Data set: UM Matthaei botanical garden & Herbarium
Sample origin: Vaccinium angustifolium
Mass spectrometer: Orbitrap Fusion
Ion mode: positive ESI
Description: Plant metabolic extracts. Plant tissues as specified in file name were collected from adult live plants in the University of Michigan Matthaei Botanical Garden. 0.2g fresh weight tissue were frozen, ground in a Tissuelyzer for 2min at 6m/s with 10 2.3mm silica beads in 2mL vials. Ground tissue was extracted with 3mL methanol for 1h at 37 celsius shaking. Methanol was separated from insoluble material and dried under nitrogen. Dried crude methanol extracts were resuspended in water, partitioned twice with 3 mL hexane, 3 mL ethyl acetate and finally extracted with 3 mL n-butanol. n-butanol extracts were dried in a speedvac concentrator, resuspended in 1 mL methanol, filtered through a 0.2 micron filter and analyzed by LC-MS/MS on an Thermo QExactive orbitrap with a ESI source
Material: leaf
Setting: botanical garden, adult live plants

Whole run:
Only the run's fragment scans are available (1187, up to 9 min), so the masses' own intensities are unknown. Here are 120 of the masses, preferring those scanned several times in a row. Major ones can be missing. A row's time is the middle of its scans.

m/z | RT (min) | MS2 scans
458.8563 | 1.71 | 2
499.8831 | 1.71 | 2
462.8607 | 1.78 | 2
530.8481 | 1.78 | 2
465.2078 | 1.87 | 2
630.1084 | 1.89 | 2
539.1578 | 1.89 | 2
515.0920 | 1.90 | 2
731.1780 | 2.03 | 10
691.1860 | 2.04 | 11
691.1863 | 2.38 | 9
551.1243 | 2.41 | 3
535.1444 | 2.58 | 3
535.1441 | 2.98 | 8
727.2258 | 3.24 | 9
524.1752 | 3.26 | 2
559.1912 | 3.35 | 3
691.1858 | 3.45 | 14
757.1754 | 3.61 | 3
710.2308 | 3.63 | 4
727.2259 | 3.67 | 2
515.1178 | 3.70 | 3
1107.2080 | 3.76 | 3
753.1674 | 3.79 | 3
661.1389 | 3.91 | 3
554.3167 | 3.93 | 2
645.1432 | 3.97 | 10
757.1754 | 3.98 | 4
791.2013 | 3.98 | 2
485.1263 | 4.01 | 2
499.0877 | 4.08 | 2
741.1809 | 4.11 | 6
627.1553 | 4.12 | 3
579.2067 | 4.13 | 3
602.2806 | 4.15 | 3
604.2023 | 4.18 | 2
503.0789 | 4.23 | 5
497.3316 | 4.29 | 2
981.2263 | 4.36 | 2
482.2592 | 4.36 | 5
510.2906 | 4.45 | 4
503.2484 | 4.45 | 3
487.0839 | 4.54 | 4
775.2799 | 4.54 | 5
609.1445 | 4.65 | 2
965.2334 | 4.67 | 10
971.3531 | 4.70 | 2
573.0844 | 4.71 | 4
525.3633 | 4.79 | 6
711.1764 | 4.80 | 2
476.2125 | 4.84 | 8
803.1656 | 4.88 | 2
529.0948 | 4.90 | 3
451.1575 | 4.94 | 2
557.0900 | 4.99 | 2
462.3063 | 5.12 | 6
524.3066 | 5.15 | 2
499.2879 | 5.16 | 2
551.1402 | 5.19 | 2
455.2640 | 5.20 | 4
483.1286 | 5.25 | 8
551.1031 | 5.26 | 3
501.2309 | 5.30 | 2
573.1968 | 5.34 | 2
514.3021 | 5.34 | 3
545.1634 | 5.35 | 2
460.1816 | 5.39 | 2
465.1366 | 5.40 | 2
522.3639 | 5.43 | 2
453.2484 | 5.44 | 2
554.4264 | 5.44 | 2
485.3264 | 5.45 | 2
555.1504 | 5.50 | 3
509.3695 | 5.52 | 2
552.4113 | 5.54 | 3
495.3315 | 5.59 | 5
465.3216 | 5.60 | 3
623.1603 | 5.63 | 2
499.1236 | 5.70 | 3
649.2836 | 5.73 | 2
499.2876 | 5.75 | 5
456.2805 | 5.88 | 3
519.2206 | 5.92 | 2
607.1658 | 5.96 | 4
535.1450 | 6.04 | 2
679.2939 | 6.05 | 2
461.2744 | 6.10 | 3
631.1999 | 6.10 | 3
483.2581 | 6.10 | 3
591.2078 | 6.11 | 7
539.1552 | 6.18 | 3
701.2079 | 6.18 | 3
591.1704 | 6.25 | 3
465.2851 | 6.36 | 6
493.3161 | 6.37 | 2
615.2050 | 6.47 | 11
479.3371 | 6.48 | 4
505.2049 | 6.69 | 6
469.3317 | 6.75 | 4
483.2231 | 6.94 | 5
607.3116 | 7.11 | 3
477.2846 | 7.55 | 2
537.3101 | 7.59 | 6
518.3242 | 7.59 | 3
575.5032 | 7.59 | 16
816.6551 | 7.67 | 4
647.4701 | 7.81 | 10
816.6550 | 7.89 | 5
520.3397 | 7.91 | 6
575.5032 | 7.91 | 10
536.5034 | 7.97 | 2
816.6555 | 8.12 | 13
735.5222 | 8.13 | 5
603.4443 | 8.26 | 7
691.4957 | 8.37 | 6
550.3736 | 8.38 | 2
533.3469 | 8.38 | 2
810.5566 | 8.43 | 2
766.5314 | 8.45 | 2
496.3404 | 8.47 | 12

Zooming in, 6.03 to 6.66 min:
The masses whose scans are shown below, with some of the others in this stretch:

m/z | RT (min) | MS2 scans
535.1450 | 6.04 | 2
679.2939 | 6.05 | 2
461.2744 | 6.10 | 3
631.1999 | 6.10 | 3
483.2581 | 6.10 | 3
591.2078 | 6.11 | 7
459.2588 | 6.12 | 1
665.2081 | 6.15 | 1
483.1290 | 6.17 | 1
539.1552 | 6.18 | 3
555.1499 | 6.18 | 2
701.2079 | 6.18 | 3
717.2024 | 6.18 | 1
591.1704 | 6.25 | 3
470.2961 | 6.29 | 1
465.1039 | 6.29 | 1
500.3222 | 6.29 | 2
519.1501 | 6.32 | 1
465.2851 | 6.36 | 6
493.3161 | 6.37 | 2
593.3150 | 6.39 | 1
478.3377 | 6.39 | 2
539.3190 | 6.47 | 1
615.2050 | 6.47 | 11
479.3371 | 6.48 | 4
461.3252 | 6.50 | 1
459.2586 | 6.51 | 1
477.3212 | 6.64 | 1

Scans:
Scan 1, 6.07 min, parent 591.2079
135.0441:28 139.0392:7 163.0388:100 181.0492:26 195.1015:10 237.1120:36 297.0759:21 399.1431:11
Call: Best ion formula, uncertain: C29H35O13+.
Annotated peaks:
- 399.1431 C22H23O7+
- 297.0759 C17H13O5+
- 237.1120 C13H17O4+
- 195.1015 C11H15O3+
- 181.0492 C9H9O4+
- 163.0388 C9H7O3+
- 139.0392 C7H7O3+
- 135.0441 C8H7O2+

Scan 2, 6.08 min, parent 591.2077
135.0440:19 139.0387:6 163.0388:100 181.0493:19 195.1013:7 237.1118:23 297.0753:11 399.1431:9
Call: Best ion formula, uncertain: C29H35O13+.
Annotated peaks:
- 399.1431 C22H23O7+
- 297.0753 C17H13O5+
- 237.1118 C13H17O4+
- 195.1013 C11H15O3+
- 181.0493 C9H9O4+
- 163.0388 C9H7O3+
- 139.0387 C7H7O3+
- 135.0440 C8H7O2+

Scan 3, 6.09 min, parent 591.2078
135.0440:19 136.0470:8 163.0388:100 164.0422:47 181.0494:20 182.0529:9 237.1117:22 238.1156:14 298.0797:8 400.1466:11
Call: Best ion formula, uncertain: C29H35O13+.
Annotated peaks:
- 237.1117 C13H17O4+
- 181.0494 C9H9O4+
- 163.0388 C9H7O3+
- 135.0440 C8H7O2+

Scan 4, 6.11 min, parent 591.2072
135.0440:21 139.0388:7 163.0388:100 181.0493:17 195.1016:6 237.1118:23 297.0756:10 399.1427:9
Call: Best ion formula, uncertain: C29H35O13+.
Annotated peaks:
- 399.1427 C22H23O7+
- 297.0756 C17H13O5+
- 237.1118 C13H17O4+
- 195.1016 C11H15O3+
- 181.0493 C9H9O4+
- 163.0388 C9H7O3+
- 139.0388 C7H7O3+
- 135.0440 C8H7O2+

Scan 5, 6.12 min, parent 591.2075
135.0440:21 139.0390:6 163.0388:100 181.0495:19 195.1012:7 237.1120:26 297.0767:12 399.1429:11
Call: Ion C29H35O13+, likely [M+H]+ of C29H34O13; structure open.
Annotated peaks:
- 399.1429 C22H23O7+
- 297.0767 C17H13O5+
- 237.1120 C13H17O4+
- 195.1012 C11H15O3+
- 181.0495 C9H9O4+
- 163.0388 C9H7O3+
- 139.0390 C7H7O3+
- 135.0440 C8H7O2+

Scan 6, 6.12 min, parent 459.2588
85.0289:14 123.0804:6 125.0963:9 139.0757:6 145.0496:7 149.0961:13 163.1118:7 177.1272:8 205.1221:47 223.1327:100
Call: Best ion formula, uncertain: C23H39O9+.
Ranked candidates for C23H38O9 [M+H]+:
- CC(C)(C)c1cc(CCC(=O)OC(O)C(O)C(O)C(O)C(O)CO)cc(C(C)(C)C)c1O 0.06
- CCCCOC(C)C=CC1=C(C(=O)O)CC(OC2OC(CO)C(O)C(O)C2O)CC1(C)C (in silico) 0.04
- none of these 0.90
Annotated peaks:
- 223.1327 C13H19O3+
- 205.1221 C13H17O2+
- 177.1272 C12H17O+
- 163.1118 C11H15O+
- 149.0961 C10H13O+
- 145.0496 C6H9O4+
- 139.0757 C8H11O2+
- 125.0963 C8H13O+
- 123.0804 C8H11O+
- 85.0289 C4H5O2+

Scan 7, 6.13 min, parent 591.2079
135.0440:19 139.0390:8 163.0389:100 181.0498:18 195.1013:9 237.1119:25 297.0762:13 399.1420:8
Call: Ion C29H35O13+, likely [M+H]+ of C29H34O13; structure open.
Annotated peaks:
- 297.0762 C17H13O5+
- 237.1119 C13H17O4+
- 195.1013 C11H15O3+
- 181.0498 C9H9O4+
- 163.0389 C9H7O3+
- 139.0390 C7H7O3+
- 135.0440 C8H7O2+

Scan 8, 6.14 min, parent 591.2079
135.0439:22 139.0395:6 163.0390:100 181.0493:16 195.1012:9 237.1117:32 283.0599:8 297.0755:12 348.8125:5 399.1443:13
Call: Ion C29H35O13+, likely [M+H]+ of C29H34O13; structure open.
Annotated peaks:
- 399.1443 C22H23O7+
- 297.0755 C17H13O5+
- 283.0599 C16H11O5+
- 237.1117 C13H17O4+
- 195.1012 C11H15O3+
- 181.0493 C9H9O4+
- 163.0390 C9H7O3+
- 139.0395 C7H7O3+
- 135.0439 C8H7O2+

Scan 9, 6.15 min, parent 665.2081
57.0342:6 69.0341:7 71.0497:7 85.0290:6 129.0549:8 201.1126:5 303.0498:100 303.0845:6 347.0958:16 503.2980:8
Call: Ion C31H37O16+, likely [M+H]+ of C31H36O16; structure open. Likely class: Flavonoids.
Annotated peaks:
- 303.0498 C15H11O7+
- 201.1126 C10H17O4+
- 129.0549 C6H9O3+
- 85.0290 C4H5O2+
- 71.0497 C4H7O+
- 69.0341 C4H5O+
- 57.0342 C3H5O+

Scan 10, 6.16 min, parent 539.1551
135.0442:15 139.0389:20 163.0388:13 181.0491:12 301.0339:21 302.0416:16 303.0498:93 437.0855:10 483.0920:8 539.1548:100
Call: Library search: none. Ranked ion formulas (unconfirmed): C28H27O11+, score 0.70. If right, neutral C28H26O11, [M+H]+. If C28H27O11+: fragments: 483.0920 C24H19O11+, 437.0855 C23H17O9+, 303.0498 C15H11O7+, 301.0339 C15H9O7+, 181.0491 C9H9O4+, 163.0388 C9H7O3+, 139.0389 C7H7O3+, 135.0442 C8H7O2+.

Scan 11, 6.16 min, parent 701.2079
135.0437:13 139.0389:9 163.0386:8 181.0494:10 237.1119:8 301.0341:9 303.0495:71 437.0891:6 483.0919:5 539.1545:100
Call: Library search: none. Ranked ion formulas (unconfirmed): C34H37O16+, score 0.87. If right, neutral C34H36O16, [M+H]+. If C34H37O16+: assigned ions: 539.1545 C28H27O11+, 483.0919 C24H19O11+, 437.0891 C23H17O9+, 303.0495 C15H11O7+, 301.0341 C15H9O7+, 237.1119 C13H17O4+, 181.0494 C9H9O4+, 163.0386 C9H7O3+, 139.0389 C7H7O3+, 135.0437 C8H7O2+. Precursor loses C6H10O5 to 539.1545.

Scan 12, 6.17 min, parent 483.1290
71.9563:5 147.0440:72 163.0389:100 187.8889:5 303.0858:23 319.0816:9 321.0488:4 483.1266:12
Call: The ion is C25H23O10+.
Annotated peaks:
- 483.1266 C25H23O10+ precursor
- 319.0816 C16H15O7+
- 303.0858 C16H15O6+
- 163.0389 C9H7O3+
- 147.0440 C9H7O2+

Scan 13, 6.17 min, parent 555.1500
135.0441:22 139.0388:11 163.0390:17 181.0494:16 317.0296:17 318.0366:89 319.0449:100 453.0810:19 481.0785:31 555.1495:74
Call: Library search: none. Ranked ion formulas (unconfirmed): C28H27O12+, score 0.84. If right, neutral C28H26O12, [M+H]+. If C28H27O12+: fragment formulas: 481.0785 C24H17O11+, 453.0810 C23H17O10+, 319.0449 C15H11O8+, 317.0296 C15H9O8+, 181.0494 C9H9O4+, 163.0390 C9H7O3+, 139.0388 C7H7O3+, 135.0441 C8H7O2+.

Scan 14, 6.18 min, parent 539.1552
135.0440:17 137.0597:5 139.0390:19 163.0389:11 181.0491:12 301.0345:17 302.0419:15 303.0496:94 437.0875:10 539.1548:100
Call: Best ion formula, uncertain: C26H28NaO11+. A better scan would help confirm this.
Annotated peaks:
- 539.1548 C26H28NaO11+ precursor
- 437.0875 C23H17O9+
- 302.0419 C15H10O7+•
- 301.0345 C15H9O7+
- 181.0491 C9H9O4+
- 163.0389 C9H7O3+
- 139.0390 C7H7O3+
- 137.0597 C8H9O2+
- 135.0440 C8H7O2+

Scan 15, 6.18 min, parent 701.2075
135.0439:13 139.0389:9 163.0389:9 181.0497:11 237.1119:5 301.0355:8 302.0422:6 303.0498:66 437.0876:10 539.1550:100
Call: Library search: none. Ranked ion formulas (unconfirmed): C34H37O16+, score 0.85. If right, neutral C34H36O16, [M+H]+. If C34H37O16+: peaks explained: 539.1550 C28H27O11+, 437.0876 C23H17O9+, 303.0498 C15H11O7+, 301.0355 C15H9O7+, 237.1119 C13H17O4+, 181.0497 C9H9O4+, 163.0389 C9H7O3+, 139.0389 C7H7O3+, 135.0439 C8H7O2+. Precursor loses C6H10O5 to 539.1550.

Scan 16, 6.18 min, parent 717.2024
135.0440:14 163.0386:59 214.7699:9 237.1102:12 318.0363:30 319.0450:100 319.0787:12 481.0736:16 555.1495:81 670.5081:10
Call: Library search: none. Ranked ion formulas (unconfirmed): C32H38NaO17+, score 0.09. Precursor loses C6H10O5 to 555.1495.

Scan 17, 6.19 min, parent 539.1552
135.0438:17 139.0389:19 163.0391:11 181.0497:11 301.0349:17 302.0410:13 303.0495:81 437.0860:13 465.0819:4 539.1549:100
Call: Best ion formula, uncertain: C26H28NaO11+. A better scan would help confirm this.
Annotated peaks:
- 539.1549 C26H28NaO11+ precursor
- 465.0819 C22H18NaO10+ (loss of C4H10O)
- 302.0410 C13H11NaO7+•
- 301.0349 C15H9O7+
- 181.0497 C9H9O4+
- 163.0391 C9H7O3+
- 139.0389 C7H7O3+
- 135.0438 C8H7O2+

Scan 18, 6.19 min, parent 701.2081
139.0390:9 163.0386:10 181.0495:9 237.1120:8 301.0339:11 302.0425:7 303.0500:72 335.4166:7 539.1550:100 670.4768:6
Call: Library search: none. Ranked ion formulas (unconfirmed): C34H37O16+, score 0.86. If right, neutral C34H36O16, [M+H]+. If C34H37O16+: fragments: 539.1550 C28H27O11+, 303.0500 C15H11O7+, 301.0339 C15H9O7+, 237.1120 C13H17O4+, 181.0495 C9H9O4+, 163.0386 C9H7O3+, 139.0390 C7H7O3+. Precursor loses C6H10O5 to 539.1550.

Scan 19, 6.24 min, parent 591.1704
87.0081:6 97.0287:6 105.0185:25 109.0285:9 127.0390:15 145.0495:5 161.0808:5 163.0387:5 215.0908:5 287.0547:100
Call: The ion is C28H31O14+.
Annotated peaks:
- 287.0547 C15H11O6+
- 215.0908 C10H15O5+
- 163.0387 C9H7O3+
- 161.0808 C7H13O4+
- 145.0495 C6H9O4+
- 127.0390 C6H7O3+
- 109.0285 C6H5O2+
- 105.0185 C3H5O4+
- 97.0287 C5H5O2+
- 87.0081 C3H3O3+

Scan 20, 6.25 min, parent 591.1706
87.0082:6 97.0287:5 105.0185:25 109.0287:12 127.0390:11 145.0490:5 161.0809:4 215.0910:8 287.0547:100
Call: The ion is C28H31O14+.
Annotated peaks:
- 287.0547 C15H11O6+
- 215.0910 C10H15O5+
- 161.0809 C7H13O4+
- 145.0490 C6H9O4+
- 127.0390 C6H7O3+
- 109.0287 C6H5O2+
- 105.0185 C3H5O4+
- 97.0287 C5H5O2+
- 87.0082 C3H3O3+

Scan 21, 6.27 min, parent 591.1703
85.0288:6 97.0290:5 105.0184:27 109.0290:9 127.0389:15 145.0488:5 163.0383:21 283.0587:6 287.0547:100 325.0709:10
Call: Ion C28H31O14+, likely [M+H]+ of C28H30O14; structure open.
Ranked candidates for C28H30O14 [M+H]+:
- CCCCOC(=O)CC(=O)OCC1OC(Oc2c(-c3ccc(O)cc3)oc3cc(O)cc(O)c3c2=O)C(O)C(O)C1O (in silico) 0.15
- none of these 0.85
Annotated peaks:
- 325.0709 C18H13O6+
- 287.0547 C15H11O6+
- 163.0383 C9H7O3+
- 127.0389 C6H7O3+
- 109.0290 C6H5O2+
- 105.0184 C3H5O4+
- 97.0290 C5H5O2+
- 85.0288 C4H5O2+

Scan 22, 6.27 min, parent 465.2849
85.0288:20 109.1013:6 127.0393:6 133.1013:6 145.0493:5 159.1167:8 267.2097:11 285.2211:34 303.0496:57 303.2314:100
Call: Best ion formula, uncertain: C26H41O7+.
Annotated peaks:
- 303.2314 C20H31O2+
- 285.2211 C20H29O+
- 159.1167 C12H15+
- 145.0493 C6H9O4+
- 133.1013 C10H13+
- 127.0393 C6H7O3+
- 109.1013 C8H13+
- 85.0288 C4H5O2+

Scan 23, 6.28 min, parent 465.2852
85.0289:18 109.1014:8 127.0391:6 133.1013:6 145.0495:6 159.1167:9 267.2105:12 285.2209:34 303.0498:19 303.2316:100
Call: Best ion formula, uncertain: C26H41O7+.
Annotated peaks:
- 303.2316 C20H31O2+
- 285.2209 C20H29O+
- 267.2105 C20H27+
- 159.1167 C12H15+
- 145.0495 C6H9O4+
- 133.1013 C10H13+
- 127.0391 C6H7O3+
- 109.1014 C8H13+
- 85.0289 C4H5O2+

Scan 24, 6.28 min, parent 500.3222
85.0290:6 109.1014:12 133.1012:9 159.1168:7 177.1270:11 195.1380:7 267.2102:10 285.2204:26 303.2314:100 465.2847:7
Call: Ion C26H46NO8+, likely [M+NH4]+ of C26H42O8; structure open.
Annotated peaks:
- 465.2847 C26H41O7+ (loss of H2O + NH3)
- 303.2314 C20H31O2+
- 267.2102 C20H27+
- 195.1380 C12H19O2+
- 177.1270 C12H17O+
- 159.1168 C12H15+
- 133.1012 C10H13+
- 109.1014 C8H13+
- 85.0290 C4H5O2+

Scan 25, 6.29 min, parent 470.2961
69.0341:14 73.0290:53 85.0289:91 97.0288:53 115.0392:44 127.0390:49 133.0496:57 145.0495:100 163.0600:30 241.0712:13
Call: Ion C21H44NO10+, likely [M+NH4]+ of C21H40O10; structure open.
Annotated peaks:
- 241.0712 C11H13O6+
- 163.0600 C6H11O5+
- 145.0495 C6H9O4+
- 133.0496 C5H9O4+
- 127.0390 C6H7O3+
- 115.0392 C5H7O3+
- 97.0288 C5H5O2+
- 85.0289 C4H5O2+
- 73.0290 C3H5O2+
- 69.0341 C4H5O+

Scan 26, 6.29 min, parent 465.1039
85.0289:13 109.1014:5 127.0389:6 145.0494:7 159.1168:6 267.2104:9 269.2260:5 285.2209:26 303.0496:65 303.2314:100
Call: The ion is C21H21O12+. Some main peaks are unassigned, so the spectrum may be mixed.

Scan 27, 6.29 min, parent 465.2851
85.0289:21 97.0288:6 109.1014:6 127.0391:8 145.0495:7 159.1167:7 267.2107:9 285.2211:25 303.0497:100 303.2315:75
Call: Best ion formula, uncertain: C26H41O7+.
Annotated peaks:
- 303.2315 C20H31O2+
- 285.2211 C20H29O+
- 267.2107 C20H27+
- 159.1167 C12H15+
- 145.0495 C6H9O4+
- 127.0391 C6H7O3+
- 109.1014 C8H13+
- 97.0288 C5H5O2+
- 85.0289 C4H5O2+

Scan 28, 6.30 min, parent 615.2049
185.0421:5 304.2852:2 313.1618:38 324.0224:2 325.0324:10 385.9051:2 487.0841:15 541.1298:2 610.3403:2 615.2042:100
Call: Ion C29H36NaO13+, likely [M+Na]+ of C29H36O13; structure open.
Annotated peaks:
- 615.2042 C29H36NaO13+ precursor
- 541.1298 C25H26NaO12+ (loss of C4H10O)
- 487.0841 C21H20NaO12+
- 325.0324 C15H10NaO7+
- 313.1618 C14H26NaO6+
- 185.0421 C6H10NaO5+

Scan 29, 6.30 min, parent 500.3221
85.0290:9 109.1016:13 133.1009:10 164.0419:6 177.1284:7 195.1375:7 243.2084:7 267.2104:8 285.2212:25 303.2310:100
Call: Ion C26H46NO8+, likely [M+NH4]+ of C26H42O8; structure open.
Annotated peaks:
- 303.2310 C20H31O2+
- 267.2104 C20H27+
- 195.1375 C12H19O2+
- 177.1284 C12H17O+
- 133.1009 C10H13+
- 109.1016 C8H13+
- 85.0290 C4H5O2+

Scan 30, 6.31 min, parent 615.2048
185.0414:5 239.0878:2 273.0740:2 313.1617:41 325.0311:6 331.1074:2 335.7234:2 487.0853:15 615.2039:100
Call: Ion C29H36NaO13+, likely [M+Na]+ of C29H36O13; structure open.
Annotated peaks:
- 615.2039 C29H36NaO13+ precursor
- 487.0853 C21H20NaO12+
- 325.0311 C15H10NaO7+
- 313.1617 C14H26NaO6+
- 273.0740 C13H14NaO5+

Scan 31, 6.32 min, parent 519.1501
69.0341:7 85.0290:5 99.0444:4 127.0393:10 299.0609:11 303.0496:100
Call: Ion C25H27O12+, likely [M+H]+ of C25H26O12; structure open.
Annotated peaks:
- 303.0496 C15H11O7+
- 299.0609 C9H15O11+
- 127.0393 C6H7O3+
- 99.0444 C5H7O2+
- 85.0290 C4H5O2+
- 69.0341 C4H5O+

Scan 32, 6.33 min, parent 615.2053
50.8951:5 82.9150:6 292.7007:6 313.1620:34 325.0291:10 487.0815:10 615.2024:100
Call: Ion C29H36NaO13+, likely [M+Na]+ of C29H36O13; structure open. A better scan would help confirm this.
Annotated peaks:
- 615.2024 C29H36NaO13+ precursor
- 313.1620 C14H26NaO6+

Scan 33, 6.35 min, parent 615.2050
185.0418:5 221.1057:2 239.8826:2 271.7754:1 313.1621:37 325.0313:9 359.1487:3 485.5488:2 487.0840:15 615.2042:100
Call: Ion C29H36NaO13+, likely [M+Na]+ of C29H36O13; structure open.
Annotated peaks:
- 615.2042 C29H36NaO13+ precursor
- 487.0840 C21H20NaO12+
- 325.0313 C15H10NaO7+
- 313.1621 C14H26NaO6+
- 185.0418 C6H10NaO5+

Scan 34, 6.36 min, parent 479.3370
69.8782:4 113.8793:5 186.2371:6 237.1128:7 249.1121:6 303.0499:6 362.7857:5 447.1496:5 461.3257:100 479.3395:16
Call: Best ion formula, uncertain: C28H47O6+. A better scan would help confirm this.
Annotated peaks:
- 479.3395 C28H47O6+ precursor
- 461.3257 C28H45O5+ (loss of H2O)
- 249.1121 C14H17O4+
- 237.1128 C13H17O4+

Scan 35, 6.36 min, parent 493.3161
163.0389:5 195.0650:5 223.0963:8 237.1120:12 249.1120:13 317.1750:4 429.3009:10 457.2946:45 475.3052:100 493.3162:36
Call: Best ion formula, uncertain: C28H45O7+.
Annotated peaks:
- 493.3162 C28H45O7+ precursor
- 475.3052 C28H43O6+ (loss of H2O)
- 457.2946 C28H41O5+ (loss of 2 H2O)
- 429.3009 C27H41O4+ (loss of CH2O2 + H2O)
- 317.1750 C19H25O4+
- 249.1120 C14H17O4+
- 237.1120 C13H17O4+
- 223.0963 C12H15O4+
- 195.0650 C10H11O4+
- 163.0389 C9H7O3+

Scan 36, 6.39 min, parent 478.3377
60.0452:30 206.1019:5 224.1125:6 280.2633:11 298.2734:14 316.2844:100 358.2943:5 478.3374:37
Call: The ion is C24H48NO8+.
Annotated peaks:
- 478.3374 C24H48NO8+ precursor
- 358.2943 C20H40NO4+
- 316.2844 C18H38NO3+
- 298.2734 C18H36NO2+
- 280.2633 C18H34NO+
- 224.1125 C8H18NO6+
- 206.1019 C8H16NO5+
- 60.0452 C2H6NO+

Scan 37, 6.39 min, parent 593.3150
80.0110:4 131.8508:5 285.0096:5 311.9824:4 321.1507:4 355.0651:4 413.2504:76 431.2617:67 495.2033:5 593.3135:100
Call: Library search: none. Ranked ion formulas (unconfirmed): C26H50NaO13+, score 0.33. Precursor loses C6H10O5 to 431.2617, C6H12O6 to 413.2504.

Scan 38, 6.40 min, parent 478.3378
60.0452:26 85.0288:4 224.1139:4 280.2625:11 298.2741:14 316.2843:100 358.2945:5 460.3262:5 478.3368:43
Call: The ion is C24H48NO8+. Likely class: Sphingolipids.
Annotated peaks:
- 478.3368 C24H48NO8+ precursor
- 460.3262 C24H46NO7+ (loss of H2O)
- 358.2945 C20H40NO4+
- 316.2843 C18H38NO3+
- 298.2741 C18H36NO2+
- 224.1139 C8H18NO6+
- 85.0288 C4H5O2+
- 60.0452 C2H6NO+

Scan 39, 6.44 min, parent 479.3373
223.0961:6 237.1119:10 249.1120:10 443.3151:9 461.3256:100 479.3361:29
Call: Ion C28H47O6+, likely [M+H]+ of C28H46O6; structure open.
Annotated peaks:
- 479.3361 C28H47O6+ precursor
- 461.3256 C28H45O5+ (loss of H2O)
- 443.3151 C28H43O4+ (loss of 2 H2O)
- 249.1120 C14H17O4+
- 237.1119 C13H17O4+
- 223.0961 C12H15O4+

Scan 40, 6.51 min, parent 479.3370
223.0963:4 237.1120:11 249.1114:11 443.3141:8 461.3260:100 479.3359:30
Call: Ion C28H47O6+, likely [M+H]+ of C28H46O6; structure open.
Annotated peaks:
- 479.3359 C28H47O6+ precursor
- 461.3260 C28H45O5+ (loss of H2O)
- 443.3141 C28H43O4+ (loss of 2 H2O)
- 249.1114 C14H17O4+
- 237.1120 C13H17O4+
- 223.0963 C12H15O4+

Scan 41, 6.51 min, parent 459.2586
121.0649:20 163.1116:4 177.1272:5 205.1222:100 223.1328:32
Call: Best ion formula, uncertain: C23H39O9+. Another ion of the same compound would help confirm this.
Annotated peaks:
- 223.1328 C13H19O3+
- 205.1222 C13H17O2+
- 177.1272 C12H17O+
- 163.1116 C11H15O+
- 121.0649 C8H9O+

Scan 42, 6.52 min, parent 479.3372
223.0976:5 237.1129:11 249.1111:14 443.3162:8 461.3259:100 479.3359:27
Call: Ion C28H47O6+, likely [M+H]+ of C28H46O6; structure open.
Annotated peaks:
- 479.3359 C28H47O6+ precursor
- 461.3259 C28H45O5+ (loss of H2O)
- 443.3162 C28H43O4+ (loss of 2 H2O)
- 237.1129 C13H17O4+
- 223.0976 C12H15O4+

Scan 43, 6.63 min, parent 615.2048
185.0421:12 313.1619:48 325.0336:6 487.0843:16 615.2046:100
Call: Ion C29H36NaO13+, likely [M+Na]+ of C29H36O13; structure open.
Annotated peaks:
- 615.2046 C29H36NaO13+ precursor
- 487.0843 C21H20NaO12+
- 313.1619 C14H26NaO6+
- 185.0421 C6H10NaO5+

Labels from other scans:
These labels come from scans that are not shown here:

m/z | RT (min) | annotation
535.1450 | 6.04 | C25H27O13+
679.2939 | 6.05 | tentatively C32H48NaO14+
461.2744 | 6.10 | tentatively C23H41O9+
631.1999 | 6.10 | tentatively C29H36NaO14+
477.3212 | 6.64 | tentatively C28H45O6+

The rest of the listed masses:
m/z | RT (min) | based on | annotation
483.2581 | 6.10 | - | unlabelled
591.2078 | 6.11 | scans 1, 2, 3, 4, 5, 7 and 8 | probably C29H34O13 [M+H]+
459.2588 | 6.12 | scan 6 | tentatively C23H39O9+
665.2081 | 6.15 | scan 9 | probably C31H36O16 [M+H]+
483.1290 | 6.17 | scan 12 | C25H23O10+
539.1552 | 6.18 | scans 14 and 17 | tentatively C26H28NaO11+
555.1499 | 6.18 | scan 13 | unlabelled
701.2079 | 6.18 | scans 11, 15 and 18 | unlabelled
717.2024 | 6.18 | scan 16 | unlabelled
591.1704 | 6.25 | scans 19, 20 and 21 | probably C28H30O14 [M+H]+
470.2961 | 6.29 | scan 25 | probably C21H40O10 [M+NH4]+
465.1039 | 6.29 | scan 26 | probably C21H21O12+ (the spectrum may be mixed)
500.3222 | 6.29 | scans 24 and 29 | probably C26H42O8 [M+NH4]+
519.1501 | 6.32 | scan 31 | probably C25H26O12 [M+H]+
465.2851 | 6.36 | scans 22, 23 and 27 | tentatively C26H41O7+
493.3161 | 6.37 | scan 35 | tentatively C28H45O7+
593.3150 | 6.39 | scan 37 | unlabelled
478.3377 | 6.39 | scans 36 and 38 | C24H48NO8+
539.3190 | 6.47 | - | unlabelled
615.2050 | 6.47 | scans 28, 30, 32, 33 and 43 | probably C29H36O13 [M+Na]+
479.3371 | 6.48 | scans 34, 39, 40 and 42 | probably C28H46O6 [M+H]+
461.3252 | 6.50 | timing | probably [M+H-H2O]+ of the molecule that gives 479.3371 (C28H46O6)
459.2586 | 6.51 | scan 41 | tentatively C23H39O9+

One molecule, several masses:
- At 6.48 min, 2 masses probably come from one molecule, C28H46O6: 479.3371 [M+H]+ and 461.3252 [M+H-H2O]+.